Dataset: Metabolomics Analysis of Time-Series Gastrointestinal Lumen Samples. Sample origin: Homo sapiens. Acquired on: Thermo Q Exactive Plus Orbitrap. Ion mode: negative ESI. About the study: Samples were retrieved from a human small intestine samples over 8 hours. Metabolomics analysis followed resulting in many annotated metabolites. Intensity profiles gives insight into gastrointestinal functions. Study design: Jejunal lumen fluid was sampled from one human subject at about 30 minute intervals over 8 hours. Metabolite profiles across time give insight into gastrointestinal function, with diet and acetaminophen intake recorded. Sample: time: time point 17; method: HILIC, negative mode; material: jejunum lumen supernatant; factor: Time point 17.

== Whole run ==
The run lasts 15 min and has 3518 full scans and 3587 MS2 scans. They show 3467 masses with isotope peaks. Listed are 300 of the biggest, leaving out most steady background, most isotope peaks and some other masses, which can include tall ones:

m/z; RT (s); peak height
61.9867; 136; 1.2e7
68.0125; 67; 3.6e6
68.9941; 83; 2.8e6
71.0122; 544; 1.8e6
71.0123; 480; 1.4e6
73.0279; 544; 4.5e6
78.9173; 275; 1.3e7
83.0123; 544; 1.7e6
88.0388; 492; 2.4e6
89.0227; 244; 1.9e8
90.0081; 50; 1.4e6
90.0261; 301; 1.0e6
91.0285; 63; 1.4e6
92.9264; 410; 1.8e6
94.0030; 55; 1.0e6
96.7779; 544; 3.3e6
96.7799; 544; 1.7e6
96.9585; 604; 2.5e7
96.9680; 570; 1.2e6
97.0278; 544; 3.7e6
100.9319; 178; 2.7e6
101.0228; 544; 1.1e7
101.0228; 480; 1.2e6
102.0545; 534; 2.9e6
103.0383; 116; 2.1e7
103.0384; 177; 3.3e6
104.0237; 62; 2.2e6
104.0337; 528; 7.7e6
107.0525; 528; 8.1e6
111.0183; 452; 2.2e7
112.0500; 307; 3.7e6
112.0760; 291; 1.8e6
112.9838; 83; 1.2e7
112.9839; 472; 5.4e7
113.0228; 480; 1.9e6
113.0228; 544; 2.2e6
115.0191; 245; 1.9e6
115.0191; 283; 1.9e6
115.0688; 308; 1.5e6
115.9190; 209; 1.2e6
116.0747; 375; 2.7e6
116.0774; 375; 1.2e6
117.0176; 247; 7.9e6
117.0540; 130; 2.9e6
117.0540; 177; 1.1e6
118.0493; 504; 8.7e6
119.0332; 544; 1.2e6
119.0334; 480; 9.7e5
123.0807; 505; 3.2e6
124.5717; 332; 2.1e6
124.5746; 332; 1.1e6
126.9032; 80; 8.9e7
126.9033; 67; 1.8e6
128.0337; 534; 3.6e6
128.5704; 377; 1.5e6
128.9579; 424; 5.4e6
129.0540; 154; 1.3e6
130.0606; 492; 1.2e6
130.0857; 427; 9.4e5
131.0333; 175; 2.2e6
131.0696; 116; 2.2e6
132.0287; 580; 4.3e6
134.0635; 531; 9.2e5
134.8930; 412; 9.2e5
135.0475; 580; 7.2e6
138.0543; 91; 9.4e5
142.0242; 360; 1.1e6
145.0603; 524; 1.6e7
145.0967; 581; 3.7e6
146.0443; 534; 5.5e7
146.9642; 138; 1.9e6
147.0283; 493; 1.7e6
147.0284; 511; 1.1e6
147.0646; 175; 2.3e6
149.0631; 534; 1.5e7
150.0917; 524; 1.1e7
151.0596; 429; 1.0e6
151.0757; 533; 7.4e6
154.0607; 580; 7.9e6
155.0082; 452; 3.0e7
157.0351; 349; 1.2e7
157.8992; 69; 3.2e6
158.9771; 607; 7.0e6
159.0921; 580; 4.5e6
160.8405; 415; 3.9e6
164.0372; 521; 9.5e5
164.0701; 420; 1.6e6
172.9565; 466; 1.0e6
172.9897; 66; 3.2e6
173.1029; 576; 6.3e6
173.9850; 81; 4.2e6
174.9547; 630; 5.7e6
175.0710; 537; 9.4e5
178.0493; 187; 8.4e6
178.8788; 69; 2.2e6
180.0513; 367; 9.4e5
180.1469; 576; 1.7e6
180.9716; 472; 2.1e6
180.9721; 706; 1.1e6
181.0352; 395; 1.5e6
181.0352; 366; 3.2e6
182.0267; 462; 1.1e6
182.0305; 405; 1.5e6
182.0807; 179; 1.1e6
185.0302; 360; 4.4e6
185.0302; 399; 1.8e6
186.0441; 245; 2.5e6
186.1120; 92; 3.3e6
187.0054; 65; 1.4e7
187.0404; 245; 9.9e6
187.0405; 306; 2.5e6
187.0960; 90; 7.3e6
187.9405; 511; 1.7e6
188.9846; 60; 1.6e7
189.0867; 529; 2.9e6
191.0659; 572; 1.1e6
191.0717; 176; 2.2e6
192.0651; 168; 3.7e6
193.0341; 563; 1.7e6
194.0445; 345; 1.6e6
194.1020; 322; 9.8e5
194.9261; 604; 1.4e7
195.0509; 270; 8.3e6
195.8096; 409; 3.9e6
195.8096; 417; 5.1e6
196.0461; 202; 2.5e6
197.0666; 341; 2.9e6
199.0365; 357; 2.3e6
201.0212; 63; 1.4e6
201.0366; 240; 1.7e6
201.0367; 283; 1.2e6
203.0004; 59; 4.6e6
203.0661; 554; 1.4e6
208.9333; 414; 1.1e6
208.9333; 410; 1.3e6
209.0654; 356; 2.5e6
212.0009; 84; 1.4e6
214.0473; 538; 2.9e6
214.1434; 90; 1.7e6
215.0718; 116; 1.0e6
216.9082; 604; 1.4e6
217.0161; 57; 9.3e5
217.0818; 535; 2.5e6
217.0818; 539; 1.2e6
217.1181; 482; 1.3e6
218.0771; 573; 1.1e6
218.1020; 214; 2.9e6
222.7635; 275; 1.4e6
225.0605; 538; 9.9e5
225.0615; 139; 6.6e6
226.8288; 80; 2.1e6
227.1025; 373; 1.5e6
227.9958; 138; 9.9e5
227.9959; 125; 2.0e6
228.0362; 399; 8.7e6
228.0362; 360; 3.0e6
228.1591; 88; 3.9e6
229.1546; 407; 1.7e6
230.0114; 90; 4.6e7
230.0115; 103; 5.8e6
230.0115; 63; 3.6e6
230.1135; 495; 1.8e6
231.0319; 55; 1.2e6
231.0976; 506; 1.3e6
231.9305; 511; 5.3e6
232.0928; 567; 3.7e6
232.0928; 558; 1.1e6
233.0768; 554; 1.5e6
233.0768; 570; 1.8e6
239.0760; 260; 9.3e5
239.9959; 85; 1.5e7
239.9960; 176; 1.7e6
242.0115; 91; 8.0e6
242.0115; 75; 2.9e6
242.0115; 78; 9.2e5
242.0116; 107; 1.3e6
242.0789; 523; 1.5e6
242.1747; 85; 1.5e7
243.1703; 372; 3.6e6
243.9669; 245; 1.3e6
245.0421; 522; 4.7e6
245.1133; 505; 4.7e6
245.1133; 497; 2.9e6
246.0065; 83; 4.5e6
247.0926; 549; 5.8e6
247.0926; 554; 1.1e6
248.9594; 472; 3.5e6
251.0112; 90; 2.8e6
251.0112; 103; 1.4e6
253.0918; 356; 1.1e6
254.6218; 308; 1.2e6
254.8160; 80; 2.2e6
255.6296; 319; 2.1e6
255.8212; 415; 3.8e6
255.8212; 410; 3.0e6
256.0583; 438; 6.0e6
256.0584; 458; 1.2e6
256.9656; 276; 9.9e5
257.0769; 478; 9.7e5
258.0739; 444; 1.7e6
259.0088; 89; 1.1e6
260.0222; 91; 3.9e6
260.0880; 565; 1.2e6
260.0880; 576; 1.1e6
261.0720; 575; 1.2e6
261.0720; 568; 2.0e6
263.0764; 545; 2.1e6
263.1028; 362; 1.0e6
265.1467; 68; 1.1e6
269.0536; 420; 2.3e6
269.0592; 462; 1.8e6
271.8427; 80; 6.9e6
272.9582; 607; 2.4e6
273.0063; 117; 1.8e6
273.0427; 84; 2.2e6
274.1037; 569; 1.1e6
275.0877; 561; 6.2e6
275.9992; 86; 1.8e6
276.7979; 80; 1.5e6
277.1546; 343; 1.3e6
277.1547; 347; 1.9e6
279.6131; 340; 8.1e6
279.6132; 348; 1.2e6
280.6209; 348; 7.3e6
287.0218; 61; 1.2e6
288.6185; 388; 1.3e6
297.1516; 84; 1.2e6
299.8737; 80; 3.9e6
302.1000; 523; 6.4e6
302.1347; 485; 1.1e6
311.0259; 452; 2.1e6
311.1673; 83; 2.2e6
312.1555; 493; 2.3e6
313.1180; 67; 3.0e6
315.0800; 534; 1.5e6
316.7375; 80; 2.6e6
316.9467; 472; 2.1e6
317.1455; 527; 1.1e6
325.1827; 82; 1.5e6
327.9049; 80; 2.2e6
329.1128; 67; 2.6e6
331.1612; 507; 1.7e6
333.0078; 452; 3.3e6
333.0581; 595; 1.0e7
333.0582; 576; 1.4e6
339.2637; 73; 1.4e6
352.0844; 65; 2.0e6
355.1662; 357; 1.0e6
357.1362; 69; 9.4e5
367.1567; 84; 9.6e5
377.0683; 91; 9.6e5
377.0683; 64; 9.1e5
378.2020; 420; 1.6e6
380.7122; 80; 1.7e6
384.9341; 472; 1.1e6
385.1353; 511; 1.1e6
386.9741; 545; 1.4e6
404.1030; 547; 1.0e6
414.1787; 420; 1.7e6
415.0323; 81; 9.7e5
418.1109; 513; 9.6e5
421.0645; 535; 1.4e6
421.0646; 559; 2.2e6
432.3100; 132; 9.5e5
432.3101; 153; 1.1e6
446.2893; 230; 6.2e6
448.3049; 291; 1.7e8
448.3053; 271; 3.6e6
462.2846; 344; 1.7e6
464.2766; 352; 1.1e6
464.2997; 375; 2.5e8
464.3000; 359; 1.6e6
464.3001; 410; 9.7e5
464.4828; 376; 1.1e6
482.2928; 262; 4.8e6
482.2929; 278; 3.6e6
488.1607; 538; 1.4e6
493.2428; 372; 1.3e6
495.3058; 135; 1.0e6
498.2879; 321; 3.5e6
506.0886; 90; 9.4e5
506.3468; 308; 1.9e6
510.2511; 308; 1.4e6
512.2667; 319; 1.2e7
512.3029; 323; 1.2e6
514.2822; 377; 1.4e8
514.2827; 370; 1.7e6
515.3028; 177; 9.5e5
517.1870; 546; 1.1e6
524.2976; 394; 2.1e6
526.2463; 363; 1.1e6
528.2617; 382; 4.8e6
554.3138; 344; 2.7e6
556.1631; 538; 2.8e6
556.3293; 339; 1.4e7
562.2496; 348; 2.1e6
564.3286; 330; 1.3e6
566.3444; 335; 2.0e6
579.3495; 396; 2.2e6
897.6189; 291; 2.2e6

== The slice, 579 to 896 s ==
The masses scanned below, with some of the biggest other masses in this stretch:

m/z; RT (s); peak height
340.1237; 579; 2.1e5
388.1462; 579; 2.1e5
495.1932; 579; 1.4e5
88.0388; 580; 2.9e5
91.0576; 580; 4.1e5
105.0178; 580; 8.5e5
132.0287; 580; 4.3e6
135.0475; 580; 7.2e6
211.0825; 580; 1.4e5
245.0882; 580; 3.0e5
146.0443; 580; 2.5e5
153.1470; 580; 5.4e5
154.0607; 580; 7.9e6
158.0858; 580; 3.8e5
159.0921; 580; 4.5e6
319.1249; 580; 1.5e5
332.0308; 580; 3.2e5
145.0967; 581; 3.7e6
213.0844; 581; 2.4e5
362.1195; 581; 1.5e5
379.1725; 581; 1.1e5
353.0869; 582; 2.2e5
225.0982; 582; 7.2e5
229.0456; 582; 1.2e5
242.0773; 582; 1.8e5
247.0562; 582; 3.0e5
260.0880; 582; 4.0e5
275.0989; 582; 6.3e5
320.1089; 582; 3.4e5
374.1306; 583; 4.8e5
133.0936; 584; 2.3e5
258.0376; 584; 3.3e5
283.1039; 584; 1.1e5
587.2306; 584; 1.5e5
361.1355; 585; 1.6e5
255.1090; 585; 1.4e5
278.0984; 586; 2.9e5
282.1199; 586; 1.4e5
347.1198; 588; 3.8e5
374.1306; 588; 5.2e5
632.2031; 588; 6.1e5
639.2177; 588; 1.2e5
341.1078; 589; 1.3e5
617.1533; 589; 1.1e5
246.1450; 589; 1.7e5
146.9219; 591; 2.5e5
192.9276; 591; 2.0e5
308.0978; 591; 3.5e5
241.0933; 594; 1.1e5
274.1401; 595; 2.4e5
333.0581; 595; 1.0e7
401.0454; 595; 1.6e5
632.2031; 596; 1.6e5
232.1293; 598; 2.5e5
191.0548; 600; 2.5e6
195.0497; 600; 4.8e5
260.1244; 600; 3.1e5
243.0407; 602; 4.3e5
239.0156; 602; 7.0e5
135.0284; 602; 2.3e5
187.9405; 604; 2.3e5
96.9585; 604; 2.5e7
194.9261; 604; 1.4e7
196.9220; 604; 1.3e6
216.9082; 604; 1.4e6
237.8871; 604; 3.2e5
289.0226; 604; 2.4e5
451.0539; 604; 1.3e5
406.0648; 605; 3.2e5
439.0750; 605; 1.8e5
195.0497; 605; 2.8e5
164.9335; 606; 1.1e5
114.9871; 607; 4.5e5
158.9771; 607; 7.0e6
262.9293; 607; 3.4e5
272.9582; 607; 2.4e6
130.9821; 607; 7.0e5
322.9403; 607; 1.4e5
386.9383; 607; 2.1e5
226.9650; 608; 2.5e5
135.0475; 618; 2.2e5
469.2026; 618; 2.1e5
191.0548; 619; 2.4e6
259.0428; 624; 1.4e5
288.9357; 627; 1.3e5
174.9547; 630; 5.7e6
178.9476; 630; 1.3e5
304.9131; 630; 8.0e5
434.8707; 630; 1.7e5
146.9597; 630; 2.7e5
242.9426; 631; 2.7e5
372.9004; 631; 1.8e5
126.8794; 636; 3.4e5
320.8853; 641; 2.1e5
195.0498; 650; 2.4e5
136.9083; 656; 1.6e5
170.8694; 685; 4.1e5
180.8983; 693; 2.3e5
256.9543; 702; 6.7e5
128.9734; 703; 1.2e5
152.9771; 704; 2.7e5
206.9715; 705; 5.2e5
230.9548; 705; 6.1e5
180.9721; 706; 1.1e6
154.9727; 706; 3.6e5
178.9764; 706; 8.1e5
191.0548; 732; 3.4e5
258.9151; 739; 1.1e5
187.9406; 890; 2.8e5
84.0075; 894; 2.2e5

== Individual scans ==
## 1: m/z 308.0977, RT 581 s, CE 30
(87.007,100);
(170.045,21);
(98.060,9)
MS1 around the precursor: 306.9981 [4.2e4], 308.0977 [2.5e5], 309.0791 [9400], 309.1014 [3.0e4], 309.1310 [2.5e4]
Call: [M-H]- of C11H19NO9, probably N-acetylneuraminate, CC(=O)NC1C(O)CC(O)(C(=O)O)OC1C(O)C(O)CO. Class: Organooxygen compounds.
Fragment ions:
170.045 C7H8NO4-
98.060 C5H8NO-
87.007 C3H3O3-
Possible structures for C11H19NO9 [M-H]- (probability):
80% N-acetylneuraminate, CC(=O)NC1C(O)CC(O)(C(=O)O)OC1C(O)C(O)CO
8% Aceneuramic acid, CC(=O)NC(C(O)CC(=O)C(=O)O)C(O)C(O)C(O)CO
12% none of these

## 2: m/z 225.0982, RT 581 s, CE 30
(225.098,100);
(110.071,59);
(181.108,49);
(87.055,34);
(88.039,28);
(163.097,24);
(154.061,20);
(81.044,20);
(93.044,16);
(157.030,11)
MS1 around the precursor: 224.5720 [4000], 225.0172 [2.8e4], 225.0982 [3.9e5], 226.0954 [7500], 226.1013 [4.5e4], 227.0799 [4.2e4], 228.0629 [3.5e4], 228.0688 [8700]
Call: Ion C9H13N4O3-, likely [M-H]- of C9H14N4O3; structure open. Class: Carboxylic acids and derivatives.
Fragment ions:
225.098 C9H13N4O3- precursor
181.108 C8H13N4O- (loss of CO2)
163.097 C8H11N4- (loss of CH2O3)
154.061 C6H8N3O2- (loss of C3H5NO)
110.071 C5H8N3-
93.044 C5H5N2-
88.039 C3H6NO2-
87.055 C3H7N2O-
81.044 C4H5N2-
Possible structures for C9H14N4O3 [M-H]- (probability):
42% Alanylhistidine, CC(N)C(=O)NC(Cc1cnc[nH]1)C(=O)O
34% Carnosine, NCCC(=O)NC(Cc1cnc[nH]1)C(=O)O
24% none of these

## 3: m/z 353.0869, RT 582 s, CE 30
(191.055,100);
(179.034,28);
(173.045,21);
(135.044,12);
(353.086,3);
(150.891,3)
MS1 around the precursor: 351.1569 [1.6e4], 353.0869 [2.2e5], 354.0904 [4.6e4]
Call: Composition C16H17O9-; not identified further.
Fragment ions:
353.086 C16H17O9- precursor
191.055 C7H11O6-
179.034 C9H7O4-
173.045 C7H9O5-
135.044 C8H7O2-

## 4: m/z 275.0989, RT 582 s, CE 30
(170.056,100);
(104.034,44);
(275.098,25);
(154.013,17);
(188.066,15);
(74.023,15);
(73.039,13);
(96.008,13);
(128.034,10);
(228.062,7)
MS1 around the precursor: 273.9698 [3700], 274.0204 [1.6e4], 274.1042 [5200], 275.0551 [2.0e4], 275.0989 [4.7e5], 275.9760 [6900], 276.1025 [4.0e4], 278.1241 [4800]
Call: Composition C9H15N4O6-; not identified further.
Fragment ions:
275.098 C9H15N4O6- precursor
228.062 C8H10N3O5- (loss of CH5NO)
188.066 C6H10N3O4- (loss of C3H5NO2)
170.056 C6H8N3O3-
154.013 C6H4NO4-
128.034 C5H6NO3-
104.034 C3H6NO3-
96.008 C4H2NO2-
74.023 C2H4NO2-
73.039 C2H5N2O-

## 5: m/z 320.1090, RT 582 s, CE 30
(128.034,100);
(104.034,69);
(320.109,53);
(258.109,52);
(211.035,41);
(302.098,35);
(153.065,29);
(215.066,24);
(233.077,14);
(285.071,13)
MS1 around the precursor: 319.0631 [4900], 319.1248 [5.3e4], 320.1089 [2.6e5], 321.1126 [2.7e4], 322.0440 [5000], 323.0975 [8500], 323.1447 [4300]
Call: Ion C11H18N3O8-, likely [M-H]- of C11H19N3O8; structure open. Class: Polypeptides. A better scan would help confirm this.
Fragment ions:
320.109 C11H18N3O8- precursor
302.098 C11H16N3O7- (loss of H2O)
285.071 C11H13N2O7- (loss of H2O + NH3)
258.109 C10H16N3O5- (loss of CH2O3)
233.077 C8H13N2O6- (loss of C3H5NO2)
215.066 C8H11N2O5-
211.035 C8H7N2O5-
153.065 C7H9N2O2-
128.034 C5H6NO3-
104.034 C3H6NO3-
Possible structures for C11H19N3O8 [M-H]- (probability):
15% Asp-Thr-Ser, CC(O)C(NC(=O)C(N)CC(=O)O)C(=O)NC(CO)C(=O)O
10% Asp-Ser-Thr, CC(O)C(NC(=O)C(CO)NC(=O)C(N)CC(=O)O)C(=O)O
75% none of these

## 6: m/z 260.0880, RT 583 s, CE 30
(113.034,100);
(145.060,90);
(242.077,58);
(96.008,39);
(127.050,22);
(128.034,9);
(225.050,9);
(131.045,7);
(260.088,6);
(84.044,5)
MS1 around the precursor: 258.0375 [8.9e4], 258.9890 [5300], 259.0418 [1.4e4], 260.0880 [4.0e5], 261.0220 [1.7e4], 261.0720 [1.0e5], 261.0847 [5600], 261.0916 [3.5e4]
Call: Ion C9H14N3O6-, likely [M-H]- of C9H15N3O6; structure open. Class: Carboxylic acids and derivatives.
Fragment ions:
260.088 C9H14N3O6- precursor
242.077 C9H12N3O5- (loss of H2O)
225.050 C9H9N2O5- (loss of H2O + NH3)
145.060 C5H9N2O3-
131.045 C4H7N2O3-
128.034 C5H6NO3-
127.050 C5H7N2O2-
113.034 C4H5N2O2-
96.008 C4H2NO2-
84.044 C4H6NO-
Possible structures for C9H15N3O6 [M-H]- (probability):
29% aspartylglutamine, NC(=O)CCC(NC(=O)C(N)CC(=O)O)C(=O)O
13% glu-asn, NC(=O)CC(NC(=O)C(N)CCC(=O)O)C(=O)O
58% none of these

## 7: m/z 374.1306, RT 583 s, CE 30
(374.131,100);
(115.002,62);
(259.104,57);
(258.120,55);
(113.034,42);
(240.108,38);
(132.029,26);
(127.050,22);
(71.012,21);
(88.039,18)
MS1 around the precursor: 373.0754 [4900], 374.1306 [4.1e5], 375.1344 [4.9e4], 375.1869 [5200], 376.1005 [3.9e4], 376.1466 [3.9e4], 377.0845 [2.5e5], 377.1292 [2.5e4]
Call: Low-mass fragments fit 115.002 C4H3O4-, 88.039 C3H6NO2-, 71.012 C3H3O2-.

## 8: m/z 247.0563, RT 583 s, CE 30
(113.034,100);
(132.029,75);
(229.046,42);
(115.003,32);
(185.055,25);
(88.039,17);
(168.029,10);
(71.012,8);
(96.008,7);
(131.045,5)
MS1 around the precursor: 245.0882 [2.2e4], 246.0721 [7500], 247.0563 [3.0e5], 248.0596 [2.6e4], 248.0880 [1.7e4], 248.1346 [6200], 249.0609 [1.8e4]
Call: Likely Aspartyl-Aspartate, NC(CC(=O)O)C(=O)NC(CC(=O)O)C(=O)O or a close isomer (C8H12N2O7, [M-H]-). Class: Carboxylic acids and derivatives.
Fragment ions:
229.046 C8H9N2O6- (loss of H2O)
185.055 C7H9N2O4- (loss of CH2O3)
168.029 C7H6NO4- (loss of CH5NO3)
132.029 C4H6NO4-
131.045 C4H7N2O3-
115.003 C4H3O4-
113.034 C4H5N2O2-
96.008 C4H2NO2-
88.039 C3H6NO2-
71.012 C3H3O2-

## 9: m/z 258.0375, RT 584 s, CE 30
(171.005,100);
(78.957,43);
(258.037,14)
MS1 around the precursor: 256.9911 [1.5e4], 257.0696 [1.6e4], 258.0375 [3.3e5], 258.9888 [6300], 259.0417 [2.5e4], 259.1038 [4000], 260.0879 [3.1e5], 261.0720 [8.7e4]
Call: Ion C6H13NO8P-, likely [M-H]- of C6H14NO8P; structure open.
Fragment ions:
258.037 C6H13NO8P- precursor
171.005 C3H8O6P- (loss of C3H5NO2)
78.957 O3P-
Possible structures for C6H14NO8P [M-H]- (probability):
43% glycero-3-phosphoserine, NC(COP(=O)(O)OCC(O)CO)C(=O)O
7% NC(COP(=O)(O)OC(CO)CO)C(=O)O
7% Glucosamine-1P, NC1C(OP(=O)(O)O)OC(CO)C(O)C1O
43% none of these

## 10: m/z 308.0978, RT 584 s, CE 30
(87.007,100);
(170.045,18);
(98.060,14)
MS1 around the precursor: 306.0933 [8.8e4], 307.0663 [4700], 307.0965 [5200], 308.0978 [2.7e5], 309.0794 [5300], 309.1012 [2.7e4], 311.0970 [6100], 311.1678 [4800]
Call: [M-H]- of C11H19NO9, probably N-acetylneuraminate, CC(=O)NC1C(O)CC(O)(C(=O)O)OC1C(O)C(O)CO. Class: Organooxygen compounds.
Fragment ions:
170.045 C7H8NO4-
98.060 C5H8NO-
87.007 C3H3O3-
Possible structures for C11H19NO9 [M-H]- (probability):
80% N-acetylneuraminate, CC(=O)NC1C(O)CC(O)(C(=O)O)OC1C(O)C(O)CO
8% Aceneuramic acid, CC(=O)NC(C(O)CC(=O)C(=O)O)C(O)C(O)C(O)CO
12% none of these

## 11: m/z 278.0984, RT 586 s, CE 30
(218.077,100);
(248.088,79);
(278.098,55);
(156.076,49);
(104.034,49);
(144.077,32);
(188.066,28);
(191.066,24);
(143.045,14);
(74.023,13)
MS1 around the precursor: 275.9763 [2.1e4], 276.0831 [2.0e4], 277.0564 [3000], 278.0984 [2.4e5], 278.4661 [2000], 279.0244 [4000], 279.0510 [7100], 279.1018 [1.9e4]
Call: Composition C9H16N3O7-; not identified further. Class: Carboxylic acids and derivatives. Another ion of the same compound would help confirm this.
Fragment ions:
278.098 C9H16N3O7- precursor
248.088 C8H14N3O6- (loss of CH2O)
218.077 C7H12N3O5- (loss of C2H4O2)
191.066 C6H11N2O5- (loss of C3H5NO2)
188.066 C6H10N3O4- (loss of C3H6O3)
156.076 C6H10N3O2-
144.077 C5H10N3O2-
143.045 C5H7N2O3-
104.034 C3H6NO3-
74.023 C2H4NO2-

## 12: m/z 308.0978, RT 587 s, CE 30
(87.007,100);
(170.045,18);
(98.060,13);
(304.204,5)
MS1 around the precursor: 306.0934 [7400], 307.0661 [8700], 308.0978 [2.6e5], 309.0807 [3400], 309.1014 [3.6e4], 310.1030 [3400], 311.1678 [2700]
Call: [M-H]- of C11H19NO9, probably N-acetylneuraminate, CC(=O)NC1C(O)CC(O)(C(=O)O)OC1C(O)C(O)CO. Class: Organooxygen compounds.
Fragment ions:
170.045 C7H8NO4-
98.060 C5H8NO-
87.007 C3H3O3-
Possible structures for C11H19NO9 [M-H]- (probability):
80% N-acetylneuraminate, CC(=O)NC1C(O)CC(O)(C(=O)O)OC1C(O)C(O)CO
8% Aceneuramic acid, CC(=O)NC(C(O)CC(=O)C(=O)O)C(O)C(O)C(O)CO
12% none of these

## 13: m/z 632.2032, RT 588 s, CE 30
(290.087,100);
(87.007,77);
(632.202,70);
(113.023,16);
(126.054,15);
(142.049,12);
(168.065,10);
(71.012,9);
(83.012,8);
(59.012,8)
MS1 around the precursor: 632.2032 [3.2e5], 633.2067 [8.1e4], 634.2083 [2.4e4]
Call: Glycan 3'-Sialyllactose, CC(=O)NC1C(O)CC(OC2C(O)C(CO)OC(OC3C(CO)OC(O)C(O)C3O)C2O)(C(=O)O)OC1C(O)C(O)CO or a close isomer (C23H39NO19, [M-H]-). Class: Organooxygen compounds.
Fragment ions:
632.202 C23H38NO19- precursor
290.087 C11H16NO8-
168.065 C8H10NO3-
142.049 C6H8NO3-
126.054 C6H8NO2-
113.023 C5H5O3-
87.007 C3H3O3-
83.012 C4H3O2-
71.012 C3H3O2-
59.012 C2H3O2-
Possible structures for C23H39NO19 [M-H]- (probability):
45% Glycan 3'-Sialyllactose, CC(=O)NC1C(O)CC(OC2C(O)C(CO)OC(OC3C(CO)OC(O)C(O)C3O)C2O)(C(=O)O)OC1C(O)C(O)CO
24% 3'-Sialyllactose, CC(=O)NC1C(O)CC(OC2C(O)C(CO)OC(OC(C(O)CO)C(O)C(O)C=O)C2O)(C(=O)O)OC1C(O)C(O)CO
8% CC(=O)NC1C(O)CC(OC2C(CO)OC(OC3C(CO)OC(O)C(O)C3O)C(O)C2O)(C(=O)O)OC1C(O)C(O)CO
6% CC(=O)NC1C(O)CC(OCC2OC(OC(C(O)CO)C(O)C(O)C=O)C(O)C(O)C2O)(C(=O)O)OC1C(O)C(O)CO
5% Glycan 6'-Sialyllactose, CC(=O)NC1C(O)CC(OCC2OC(OC3C(CO)OC(O)C(O)C3O)C(O)C(O)C2O)(C(=O)O)OC1C(O)C(O)CO
12% none of these

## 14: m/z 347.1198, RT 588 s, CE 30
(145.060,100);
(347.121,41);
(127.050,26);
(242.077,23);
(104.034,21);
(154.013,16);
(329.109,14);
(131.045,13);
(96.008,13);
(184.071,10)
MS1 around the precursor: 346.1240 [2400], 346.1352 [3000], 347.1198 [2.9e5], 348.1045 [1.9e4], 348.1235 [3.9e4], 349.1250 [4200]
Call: Composition C12H19N4O8-; not identified further. A better scan would help confirm this.
Fragment ions:
347.121 C12H19N4O8- precursor
329.109 C12H17N4O7- (loss of H2O)
184.071 C7H10N3O3-
154.013 C6H4NO4-
145.060 C5H9N2O3-
131.045 C4H7N2O3-
127.050 C5H7N2O2-
104.034 C3H6NO3-
96.008 C4H2NO2-

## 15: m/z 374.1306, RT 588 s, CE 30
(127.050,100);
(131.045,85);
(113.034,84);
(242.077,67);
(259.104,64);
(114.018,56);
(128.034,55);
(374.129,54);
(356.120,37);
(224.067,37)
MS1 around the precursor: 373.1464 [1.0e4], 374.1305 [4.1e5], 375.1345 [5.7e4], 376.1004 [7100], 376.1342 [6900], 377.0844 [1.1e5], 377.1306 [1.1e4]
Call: Neutral losses: H2O to 356.120. Low-mass fragments fit 114.018 C4H4NO3-.

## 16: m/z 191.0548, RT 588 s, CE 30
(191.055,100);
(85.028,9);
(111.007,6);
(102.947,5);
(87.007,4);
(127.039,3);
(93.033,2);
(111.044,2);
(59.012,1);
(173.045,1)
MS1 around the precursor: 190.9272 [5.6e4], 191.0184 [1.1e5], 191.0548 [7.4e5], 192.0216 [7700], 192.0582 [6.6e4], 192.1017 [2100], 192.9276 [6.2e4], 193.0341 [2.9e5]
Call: [M-H]- of C7H12O6, probably Quinic acid, O=C(O)C1(O)CC(O)C(O)C(O)C1.
Fragment ions:
191.055 C7H11O6- precursor
173.045 C7H9O5- (loss of H2O)
127.039 C6H7O3- (loss of CH2O2 + H2O)
111.044 C6H7O2- (loss of CH4O4)
111.007 C5H3O3-
93.033 C6H5O-
87.007 C3H3O3-
85.028 C4H5O2-
59.012 C2H3O2- acetate or sugar cross-ring ion
Possible structures for C7H12O6 [M-H]- (probability):
87% Quinic acid, O=C(O)C1(O)CC(O)C(O)C(O)C1
13% none of these

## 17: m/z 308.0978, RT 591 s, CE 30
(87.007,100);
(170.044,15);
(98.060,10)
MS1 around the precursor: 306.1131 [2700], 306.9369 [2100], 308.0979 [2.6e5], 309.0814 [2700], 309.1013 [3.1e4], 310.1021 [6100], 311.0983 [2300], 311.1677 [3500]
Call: [M-H]- of C11H19NO9, probably N-acetylneuraminate, CC(=O)NC1C(O)CC(O)(C(=O)O)OC1C(O)C(O)CO.
Fragment ions:
170.044 C7H8NO4-
98.060 C5H8NO-
87.007 C3H3O3-
Possible structures for C11H19NO9 [M-H]- (probability):
80% N-acetylneuraminate, CC(=O)NC1C(O)CC(O)(C(=O)O)OC1C(O)C(O)CO
8% Aceneuramic acid, CC(=O)NC(C(O)CC(=O)C(=O)O)C(O)C(O)C(O)CO
12% none of these

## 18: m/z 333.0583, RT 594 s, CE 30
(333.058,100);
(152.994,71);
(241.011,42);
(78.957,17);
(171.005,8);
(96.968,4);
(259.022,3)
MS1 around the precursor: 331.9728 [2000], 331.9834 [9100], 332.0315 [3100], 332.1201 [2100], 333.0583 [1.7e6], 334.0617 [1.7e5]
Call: Ion C9H18O11P-, likely [M-H]- of C9H19O11P; structure open. Class: Glycerophospholipids.
Fragment ions:
333.058 C9H18O11P- precursor
241.011 C6H10O8P- (loss of C3H8O3)
171.005 C3H8O6P-
152.994 C3H6O5P-
96.968 H2O4P-
78.957 O3P-
Possible structures for C9H19O11P [M-H]- (probability):
49% Glycerylphosphoinositol, O=P(O)(OCC(O)CO)OC1C(O)C(O)C(O)C(O)C1O
7% O=P(O)(OCC(O)CO)OC1OC(CO)C(O)C(O)C1O
3% O=P(O)(OC(CO)CO)OC1C(O)C(O)C(O)C(O)C1O (in silico)
41% none of these

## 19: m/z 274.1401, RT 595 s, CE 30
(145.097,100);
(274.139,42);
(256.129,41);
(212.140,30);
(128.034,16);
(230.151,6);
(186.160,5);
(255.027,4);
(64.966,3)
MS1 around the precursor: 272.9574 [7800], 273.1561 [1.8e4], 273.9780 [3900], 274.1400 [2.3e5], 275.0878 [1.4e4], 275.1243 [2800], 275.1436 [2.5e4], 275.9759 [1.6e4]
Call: Ion C11H20N3O5-, likely [M-H]- of C11H21N3O5; structure open. Class: Carboxylic acids and derivatives.
Fragment ions:
274.139 C11H20N3O5- precursor
256.129 C11H18N3O4- (loss of H2O)
212.140 C10H18N3O2- (loss of CH2O3)
186.160 C9H20N3O- (loss of C2O4)
145.097 C6H13N2O2-
128.034 C5H6NO3-
Possible structures for C11H21N3O5 [M-H]- (probability):
48% lysylglutamic acid, NCCCCC(N)C(=O)NC(CCC(=O)O)C(=O)O
6% H-Glu-Lys-OH, NCCCCC(NC(=O)C(N)CCC(=O)O)C(=O)O
46% none of these

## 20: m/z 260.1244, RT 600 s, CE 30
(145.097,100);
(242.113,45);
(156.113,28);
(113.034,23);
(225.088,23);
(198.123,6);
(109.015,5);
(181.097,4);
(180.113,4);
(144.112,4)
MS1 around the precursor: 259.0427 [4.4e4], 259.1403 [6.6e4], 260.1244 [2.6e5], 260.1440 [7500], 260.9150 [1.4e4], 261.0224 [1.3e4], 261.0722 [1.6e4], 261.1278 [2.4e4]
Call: Likely Alpha-Aspartyl-lysine, NCCCCC(NC(=O)C(N)CC(=O)O)C(=O)O or a close isomer (C10H19N3O5, [M-H]-).
Fragment ions:
242.113 C10H16N3O4- (loss of H2O)
225.088 C10H13N2O4- (loss of H2O + NH3)
198.123 C9H16N3O2- (loss of CH2O3)
181.097 C9H13N2O2- (loss of CH5NO3)
156.113 C7H14N3O-
145.097 C6H13N2O2-
113.034 C4H5N2O2-

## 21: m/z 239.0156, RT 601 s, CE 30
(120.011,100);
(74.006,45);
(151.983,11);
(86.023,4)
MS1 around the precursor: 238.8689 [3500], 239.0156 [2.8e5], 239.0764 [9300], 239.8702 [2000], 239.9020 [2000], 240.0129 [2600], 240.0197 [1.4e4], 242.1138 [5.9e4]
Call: C6H12N2O4S2, seen as [M-H]-. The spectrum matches Cystine, NC(CSSCC(N)C(=O)O)C(=O)O (MSI level 2).
Fragment ions:
151.983 C3H6NO2S2- (loss of C3H5NO2)
120.011 C3H6NO2S-
86.023 C3H4NO2-
74.006 C2H4NS-

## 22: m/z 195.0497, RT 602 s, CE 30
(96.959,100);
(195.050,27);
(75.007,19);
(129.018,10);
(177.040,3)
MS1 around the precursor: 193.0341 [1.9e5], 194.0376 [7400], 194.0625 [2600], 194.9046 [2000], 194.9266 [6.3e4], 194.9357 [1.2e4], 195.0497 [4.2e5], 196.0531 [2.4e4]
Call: Composition C6H11O7-; not identified further. Much of the strong signal is not assigned to this ion.

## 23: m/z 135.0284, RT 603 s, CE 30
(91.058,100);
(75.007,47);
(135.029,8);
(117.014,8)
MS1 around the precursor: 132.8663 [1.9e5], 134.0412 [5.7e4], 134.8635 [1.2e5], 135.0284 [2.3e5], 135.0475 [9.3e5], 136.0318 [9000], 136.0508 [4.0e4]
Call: Composition C4H7O5-; not identified further. A better scan would help confirm this. The spectrum may be mixed.

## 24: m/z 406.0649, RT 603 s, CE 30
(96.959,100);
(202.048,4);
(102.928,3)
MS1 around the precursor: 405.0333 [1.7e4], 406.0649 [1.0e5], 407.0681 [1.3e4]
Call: Likely inorganic or metal-containing ion.

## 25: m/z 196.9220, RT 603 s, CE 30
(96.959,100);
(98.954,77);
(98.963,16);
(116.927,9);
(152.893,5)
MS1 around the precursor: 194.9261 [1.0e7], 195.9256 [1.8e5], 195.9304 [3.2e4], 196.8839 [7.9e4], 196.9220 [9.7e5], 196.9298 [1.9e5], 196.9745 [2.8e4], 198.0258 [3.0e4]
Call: Likely inorganic or metal-containing ion.

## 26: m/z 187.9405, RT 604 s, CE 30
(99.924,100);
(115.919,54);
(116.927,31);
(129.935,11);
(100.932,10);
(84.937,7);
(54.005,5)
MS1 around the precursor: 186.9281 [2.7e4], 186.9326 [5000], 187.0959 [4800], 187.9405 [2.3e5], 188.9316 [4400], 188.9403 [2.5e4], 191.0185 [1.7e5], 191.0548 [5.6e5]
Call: Likely inorganic or metal-containing ion.

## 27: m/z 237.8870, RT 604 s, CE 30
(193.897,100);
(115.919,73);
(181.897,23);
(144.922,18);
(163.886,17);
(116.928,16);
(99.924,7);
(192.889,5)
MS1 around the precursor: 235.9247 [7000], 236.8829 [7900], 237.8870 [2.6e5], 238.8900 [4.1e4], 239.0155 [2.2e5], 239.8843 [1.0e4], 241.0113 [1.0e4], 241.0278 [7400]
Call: Likely inorganic or metal-containing ion.

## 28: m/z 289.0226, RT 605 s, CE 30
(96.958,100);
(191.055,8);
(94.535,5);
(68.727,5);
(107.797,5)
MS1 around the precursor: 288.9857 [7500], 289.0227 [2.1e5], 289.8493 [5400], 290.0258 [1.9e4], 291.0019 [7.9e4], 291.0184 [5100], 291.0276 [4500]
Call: Best ion formula, uncertain: C7H13O10S-.
Fragment ions:
191.055 C7H11O6- (loss of H2O4S)
96.958 HO4S-

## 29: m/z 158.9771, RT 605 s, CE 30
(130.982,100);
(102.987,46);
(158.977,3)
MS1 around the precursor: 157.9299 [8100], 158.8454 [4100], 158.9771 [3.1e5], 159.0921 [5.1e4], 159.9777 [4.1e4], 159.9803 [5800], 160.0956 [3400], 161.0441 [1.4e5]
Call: Likely magnesium adduct ion: MgC3H3O6-.

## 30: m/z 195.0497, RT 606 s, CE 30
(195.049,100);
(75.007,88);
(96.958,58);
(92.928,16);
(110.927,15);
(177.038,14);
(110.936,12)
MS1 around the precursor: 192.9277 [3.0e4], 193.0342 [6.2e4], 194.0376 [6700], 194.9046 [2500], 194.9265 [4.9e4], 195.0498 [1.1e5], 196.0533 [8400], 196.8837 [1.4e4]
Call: Ion C6H11O7-, likely [M-H]- of C6H12O7; structure open.
Fragment ions:
195.049 C6H11O7- precursor
177.038 C6H9O6- (loss of H2O)
75.007 C2H3O3-
Possible structures for C6H12O7 [M-H]- (probability):
46% Gluconic acid, O=C(O)C(O)C(O)C(O)C(O)CO
3% 3,4,5,6,6-pentahydroxyhexanoic acid, O=C(O)CC(O)C(O)C(O)C(O)O
51% none of these

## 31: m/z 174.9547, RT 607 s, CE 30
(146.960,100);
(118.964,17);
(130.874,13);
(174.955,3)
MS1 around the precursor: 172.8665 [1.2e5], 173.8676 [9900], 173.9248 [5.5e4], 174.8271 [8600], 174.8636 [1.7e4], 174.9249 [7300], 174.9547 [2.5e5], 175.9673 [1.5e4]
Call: Likely calcium adduct ion: CaC3H3O6-.

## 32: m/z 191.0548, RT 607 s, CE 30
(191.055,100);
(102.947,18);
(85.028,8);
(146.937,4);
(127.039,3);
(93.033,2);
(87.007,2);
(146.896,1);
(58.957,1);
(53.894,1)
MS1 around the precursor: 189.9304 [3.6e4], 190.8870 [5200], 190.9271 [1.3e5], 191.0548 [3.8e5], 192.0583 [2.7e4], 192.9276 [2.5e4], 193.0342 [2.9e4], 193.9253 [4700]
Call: Composition C7H11O6-; not identified further.

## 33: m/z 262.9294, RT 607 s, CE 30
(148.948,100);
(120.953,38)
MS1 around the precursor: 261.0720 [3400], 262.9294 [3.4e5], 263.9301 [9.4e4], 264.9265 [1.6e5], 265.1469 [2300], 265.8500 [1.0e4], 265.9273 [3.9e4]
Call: Likely inorganic or metal-containing ion.

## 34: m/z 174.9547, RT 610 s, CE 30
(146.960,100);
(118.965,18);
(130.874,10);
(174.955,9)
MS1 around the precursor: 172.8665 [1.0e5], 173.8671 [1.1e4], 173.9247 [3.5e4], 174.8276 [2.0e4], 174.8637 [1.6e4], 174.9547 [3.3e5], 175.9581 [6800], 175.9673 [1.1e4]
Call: Likely calcium adduct ion: CaC3H3O6-.

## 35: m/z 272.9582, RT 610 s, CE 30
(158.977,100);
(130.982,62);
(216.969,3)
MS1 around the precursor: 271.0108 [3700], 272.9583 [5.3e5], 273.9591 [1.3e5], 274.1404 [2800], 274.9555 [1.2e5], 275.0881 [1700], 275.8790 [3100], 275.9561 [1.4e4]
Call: Likely inorganic or metal-containing ion.

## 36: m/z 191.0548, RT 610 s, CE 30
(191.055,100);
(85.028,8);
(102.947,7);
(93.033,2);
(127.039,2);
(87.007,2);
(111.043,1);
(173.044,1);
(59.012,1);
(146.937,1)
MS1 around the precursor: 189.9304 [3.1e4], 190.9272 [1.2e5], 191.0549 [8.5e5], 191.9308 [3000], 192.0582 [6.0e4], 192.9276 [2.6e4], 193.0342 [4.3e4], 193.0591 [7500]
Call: [M-H]- of C7H12O6, probably Quinic acid, O=C(O)C1(O)CC(O)C(O)C(O)C1.
Fragment ions:
191.055 C7H11O6- precursor
173.044 C7H9O5- (loss of H2O)
127.039 C6H7O3- (loss of CH2O2 + H2O)
111.043 C6H7O2- (loss of CH4O4)
93.033 C6H5O-
87.007 C3H3O3-
85.028 C4H5O2-
59.012 C2H3O2- acetate or sugar cross-ring ion
Possible structures for C7H12O6 [M-H]- (probability):
88% Quinic acid, O=C(O)C1(O)CC(O)C(O)C(O)C1
12% none of these

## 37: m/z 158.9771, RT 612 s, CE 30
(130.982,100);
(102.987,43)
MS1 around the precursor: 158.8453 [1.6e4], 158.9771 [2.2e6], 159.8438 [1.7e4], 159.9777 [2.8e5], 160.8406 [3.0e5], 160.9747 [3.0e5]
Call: Likely magnesium adduct ion: MgC3H3O6-.

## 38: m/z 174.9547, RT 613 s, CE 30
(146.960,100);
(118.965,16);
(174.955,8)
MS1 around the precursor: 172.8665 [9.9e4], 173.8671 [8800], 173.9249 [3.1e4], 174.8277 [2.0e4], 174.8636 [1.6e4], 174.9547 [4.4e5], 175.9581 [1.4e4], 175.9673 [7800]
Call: Likely calcium adduct ion: CaC3H3O6-.

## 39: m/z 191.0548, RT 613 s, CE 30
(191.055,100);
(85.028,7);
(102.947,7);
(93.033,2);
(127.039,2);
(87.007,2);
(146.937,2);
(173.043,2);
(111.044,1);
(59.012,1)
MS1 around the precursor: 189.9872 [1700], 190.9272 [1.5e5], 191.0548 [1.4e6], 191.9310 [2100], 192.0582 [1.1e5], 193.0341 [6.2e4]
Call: [M-H]- of C7H12O6, probably Quinic acid, O=C(O)C1(O)CC(O)C(O)C(O)C1. Class: Organooxygen compounds.
Fragment ions:
191.055 C7H11O6- precursor
173.043 C7H9O5- (loss of H2O)
127.039 C6H7O3- (loss of CH2O2 + H2O)
111.044 C6H7O2- (loss of CH4O4)
93.033 C6H5O-
87.007 C3H3O3-
85.028 C4H5O2-
59.012 C2H3O2- acetate or sugar cross-ring ion
Possible structures for C7H12O6 [M-H]- (probability):
88% Quinic acid, O=C(O)C1(O)CC(O)C(O)C(O)C1
12% none of these

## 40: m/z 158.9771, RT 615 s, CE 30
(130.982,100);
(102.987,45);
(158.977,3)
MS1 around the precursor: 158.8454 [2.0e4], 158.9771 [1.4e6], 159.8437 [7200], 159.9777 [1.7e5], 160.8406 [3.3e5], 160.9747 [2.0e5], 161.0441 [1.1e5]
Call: Likely magnesium adduct ion: MgC3H3O6-.

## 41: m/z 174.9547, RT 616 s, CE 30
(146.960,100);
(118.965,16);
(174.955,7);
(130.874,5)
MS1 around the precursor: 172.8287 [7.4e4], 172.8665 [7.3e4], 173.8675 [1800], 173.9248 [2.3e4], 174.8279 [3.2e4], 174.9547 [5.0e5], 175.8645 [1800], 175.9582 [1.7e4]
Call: Likely calcium adduct ion: CaC3H3O6-.

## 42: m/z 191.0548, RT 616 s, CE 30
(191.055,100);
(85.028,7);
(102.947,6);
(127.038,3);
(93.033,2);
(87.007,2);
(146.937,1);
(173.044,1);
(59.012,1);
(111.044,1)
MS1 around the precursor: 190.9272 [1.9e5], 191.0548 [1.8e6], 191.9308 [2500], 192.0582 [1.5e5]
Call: [M-H]- of C7H12O6, probably Quinic acid, O=C(O)C1(O)CC(O)C(O)C(O)C1. Class: Organooxygen compounds.
Fragment ions:
191.055 C7H11O6- precursor
173.044 C7H9O5- (loss of H2O)
127.038 C6H7O3- (loss of CH2O2 + H2O)
111.044 C6H7O2- (loss of CH4O4)
93.033 C6H5O-
87.007 C3H3O3-
85.028 C4H5O2-
59.012 C2H3O2- acetate or sugar cross-ring ion
Possible structures for C7H12O6 [M-H]- (probability):
88% Quinic acid, O=C(O)C1(O)CC(O)C(O)C(O)C1
12% none of these

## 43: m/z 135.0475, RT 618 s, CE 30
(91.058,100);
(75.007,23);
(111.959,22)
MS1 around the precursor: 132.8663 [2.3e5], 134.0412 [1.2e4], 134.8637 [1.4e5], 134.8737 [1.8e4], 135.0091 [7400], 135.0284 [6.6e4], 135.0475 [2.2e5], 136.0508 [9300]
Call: Best ion formula, uncertain: C5H11O2S-. The spectrum may be mixed.
Fragment ions:
91.058 C4H11S- (loss of CO2)

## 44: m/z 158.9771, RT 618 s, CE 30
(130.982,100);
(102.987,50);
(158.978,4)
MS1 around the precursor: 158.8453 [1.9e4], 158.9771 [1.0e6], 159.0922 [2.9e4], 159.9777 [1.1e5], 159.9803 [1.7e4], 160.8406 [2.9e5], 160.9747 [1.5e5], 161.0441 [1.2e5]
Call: Likely magnesium adduct ion: MgC3H3O6-.

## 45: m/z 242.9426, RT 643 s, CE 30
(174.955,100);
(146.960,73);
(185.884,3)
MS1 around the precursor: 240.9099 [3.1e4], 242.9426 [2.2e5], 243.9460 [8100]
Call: Likely inorganic or metal-containing ion.

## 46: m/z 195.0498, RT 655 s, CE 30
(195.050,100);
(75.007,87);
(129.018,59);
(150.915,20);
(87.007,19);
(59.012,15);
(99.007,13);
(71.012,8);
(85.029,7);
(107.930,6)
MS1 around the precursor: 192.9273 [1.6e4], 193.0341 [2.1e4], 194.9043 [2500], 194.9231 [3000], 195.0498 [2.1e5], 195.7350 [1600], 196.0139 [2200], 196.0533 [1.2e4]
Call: Level 3: C6H12O7 | [M-H]- | Gluconic acid or isomer | O=C(O)C(O)C(O)C(O)C(O)CO.
Fragment ions:
195.050 C6H11O7- precursor
129.018 C5H5O4-
99.007 C4H3O3-
87.007 C3H3O3-
85.029 C4H5O2-
75.007 C2H3O3-
71.012 C3H3O2-
59.012 C2H3O2-

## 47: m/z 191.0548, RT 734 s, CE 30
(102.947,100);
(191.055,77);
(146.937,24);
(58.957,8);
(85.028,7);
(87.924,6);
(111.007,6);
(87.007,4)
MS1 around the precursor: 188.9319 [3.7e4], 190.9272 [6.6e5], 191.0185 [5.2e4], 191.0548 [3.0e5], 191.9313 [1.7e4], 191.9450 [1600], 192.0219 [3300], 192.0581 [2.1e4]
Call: Composition C7H11O6-; not identified further. Much of the strong signal is not assigned to this ion. The spectrum may be mixed.

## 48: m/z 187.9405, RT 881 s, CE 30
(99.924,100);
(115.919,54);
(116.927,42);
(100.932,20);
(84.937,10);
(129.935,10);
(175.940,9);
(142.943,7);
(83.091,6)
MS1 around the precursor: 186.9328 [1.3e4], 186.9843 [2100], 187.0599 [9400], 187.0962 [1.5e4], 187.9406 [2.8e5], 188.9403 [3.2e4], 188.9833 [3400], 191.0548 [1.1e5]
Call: Likely inorganic or metal-containing ion.

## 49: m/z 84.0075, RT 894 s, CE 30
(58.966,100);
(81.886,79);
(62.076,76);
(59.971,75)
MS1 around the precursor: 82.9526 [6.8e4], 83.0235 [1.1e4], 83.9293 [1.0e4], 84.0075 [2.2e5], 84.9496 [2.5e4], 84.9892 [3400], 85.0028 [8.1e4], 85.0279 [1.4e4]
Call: Likely inorganic or metal-containing ion.

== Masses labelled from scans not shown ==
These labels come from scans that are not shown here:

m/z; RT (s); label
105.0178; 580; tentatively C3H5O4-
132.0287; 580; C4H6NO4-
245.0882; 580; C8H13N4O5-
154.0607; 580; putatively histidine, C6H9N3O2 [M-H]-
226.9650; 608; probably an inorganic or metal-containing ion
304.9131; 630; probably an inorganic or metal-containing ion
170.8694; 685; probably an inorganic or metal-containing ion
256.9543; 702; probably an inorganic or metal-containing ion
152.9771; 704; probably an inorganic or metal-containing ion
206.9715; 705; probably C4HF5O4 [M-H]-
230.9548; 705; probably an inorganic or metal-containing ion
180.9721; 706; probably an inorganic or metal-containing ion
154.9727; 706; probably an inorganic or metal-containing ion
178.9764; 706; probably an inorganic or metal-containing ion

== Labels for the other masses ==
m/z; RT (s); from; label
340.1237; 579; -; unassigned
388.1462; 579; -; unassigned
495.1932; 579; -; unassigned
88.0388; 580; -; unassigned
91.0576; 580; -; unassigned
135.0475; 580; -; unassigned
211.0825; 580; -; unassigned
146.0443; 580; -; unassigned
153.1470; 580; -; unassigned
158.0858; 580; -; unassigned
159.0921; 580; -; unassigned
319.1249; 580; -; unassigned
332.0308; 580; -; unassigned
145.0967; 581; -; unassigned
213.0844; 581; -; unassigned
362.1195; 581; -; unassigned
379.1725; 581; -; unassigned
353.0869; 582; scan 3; C16H17O9-
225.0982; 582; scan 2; probably C9H14N4O3 [M-H]-
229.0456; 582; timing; probably [M-H-H2O]- of the molecule that gives 247.0562 (likely Aspartyl-Aspartate or an isomer)
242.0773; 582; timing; probably [M-H-H2O]- of the molecule that gives 260.0880 (C9H15N3O6)
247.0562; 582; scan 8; likely Aspartyl-Aspartate or an isomer, C8H12N2O7 [M-H]-
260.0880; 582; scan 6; probably C9H15N3O6 [M-H]-
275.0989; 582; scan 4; C9H15N4O6-
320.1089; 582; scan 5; probably C11H19N3O8 [M-H]-
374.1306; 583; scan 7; unassigned
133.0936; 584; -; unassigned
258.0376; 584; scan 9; probably C6H14NO8P [M-H]-
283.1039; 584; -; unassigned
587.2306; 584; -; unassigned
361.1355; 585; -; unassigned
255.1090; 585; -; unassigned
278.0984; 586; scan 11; probably C9H16N3O7-
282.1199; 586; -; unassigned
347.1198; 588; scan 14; probably C12H19N4O8-
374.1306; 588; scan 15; unassigned
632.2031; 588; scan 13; Glycan 3'-Sialyllactose or an isomer, C23H39NO19 [M-H]-
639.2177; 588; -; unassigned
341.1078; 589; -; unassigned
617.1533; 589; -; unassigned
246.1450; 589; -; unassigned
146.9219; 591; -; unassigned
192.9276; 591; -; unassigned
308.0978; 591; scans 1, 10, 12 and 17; likely N-acetylneuraminate, C11H19NO9 [M-H]-
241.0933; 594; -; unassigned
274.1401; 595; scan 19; probably C11H21N3O5 [M-H]-
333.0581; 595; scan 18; probably C9H19O11P [M-H]-
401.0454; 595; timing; probably [M-H+HCOONa]- of the molecule that gives 333.0581 (C9H19O11P)
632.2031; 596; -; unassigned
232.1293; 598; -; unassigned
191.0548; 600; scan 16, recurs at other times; likely Quinic acid, C7H12O6 [M-H]- (perhaps background, or a peak's tail)
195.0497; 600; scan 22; probably C6H11O7- (the spectrum may be mixed)
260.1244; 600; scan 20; likely Alpha-Aspartyl-lysine or an isomer, C10H19N3O5 [M-H]-
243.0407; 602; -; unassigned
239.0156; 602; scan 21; putatively Cystine, C6H12N2O4S2 [M-H]-
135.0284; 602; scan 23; probably C4H7O5- (the spectrum may be mixed)
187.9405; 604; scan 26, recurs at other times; probably an inorganic or metal-containing ion (perhaps background, or a peak's tail)
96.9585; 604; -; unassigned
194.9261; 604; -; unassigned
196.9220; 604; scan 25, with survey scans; probably an isotope peak of 194.9261
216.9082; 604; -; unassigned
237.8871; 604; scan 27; probably an inorganic or metal-containing ion
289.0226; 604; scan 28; tentatively C7H13O10S-
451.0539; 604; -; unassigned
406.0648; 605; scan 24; probably an inorganic or metal-containing ion
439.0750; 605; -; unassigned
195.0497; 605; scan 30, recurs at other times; probably C6H12O7 [M-H]- (perhaps background, or a peak's tail)
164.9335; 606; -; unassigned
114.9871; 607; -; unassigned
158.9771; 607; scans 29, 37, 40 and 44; probably a magnesium adduct ion
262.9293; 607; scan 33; probably an inorganic or metal-containing ion
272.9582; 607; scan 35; probably an inorganic or metal-containing ion
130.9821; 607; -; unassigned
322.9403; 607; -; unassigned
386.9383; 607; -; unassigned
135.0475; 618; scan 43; tentatively C5H11O2S- (the spectrum may be mixed)
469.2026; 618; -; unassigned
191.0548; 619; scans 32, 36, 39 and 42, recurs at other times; likely Quinic acid, C7H12O6 [M-H]- (perhaps background, or a peak's tail)
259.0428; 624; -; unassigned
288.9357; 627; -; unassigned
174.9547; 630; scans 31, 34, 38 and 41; probably a calcium adduct ion
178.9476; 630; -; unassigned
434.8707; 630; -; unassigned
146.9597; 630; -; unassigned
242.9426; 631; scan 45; probably an inorganic or metal-containing ion
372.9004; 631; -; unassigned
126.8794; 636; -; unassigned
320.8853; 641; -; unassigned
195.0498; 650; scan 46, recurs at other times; tentatively Gluconic acid or an isomer, C6H12O7 [M-H]- (perhaps background, or a peak's tail)
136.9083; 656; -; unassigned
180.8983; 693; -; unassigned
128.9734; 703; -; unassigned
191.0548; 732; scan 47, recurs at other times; probably C7H11O6- (the spectrum may be mixed) (perhaps background, or a peak's tail)
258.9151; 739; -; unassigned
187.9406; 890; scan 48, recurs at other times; probably an inorganic or metal-containing ion (perhaps background, or a peak's tail)
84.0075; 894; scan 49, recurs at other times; probably an inorganic or metal-containing ion (perhaps background, or a peak's tail)

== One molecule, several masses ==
- At 582 s, 2 masses probably come from one molecule, likely Aspartyl-Aspartate or an isomer (C8H12N2O7): 247.0562 [M-H]- and 229.0456 [M-H-H2O]-.
- At 582 s, 2 masses probably come from one molecule, C9H15N3O6: 260.0880 [M-H]- and 242.0773 [M-H-H2O]-.
- At 595 s, 2 masses probably come from one molecule, C9H19O11P: 333.0581 [M-H]- and 401.0454 [M-H+HCOONa]-.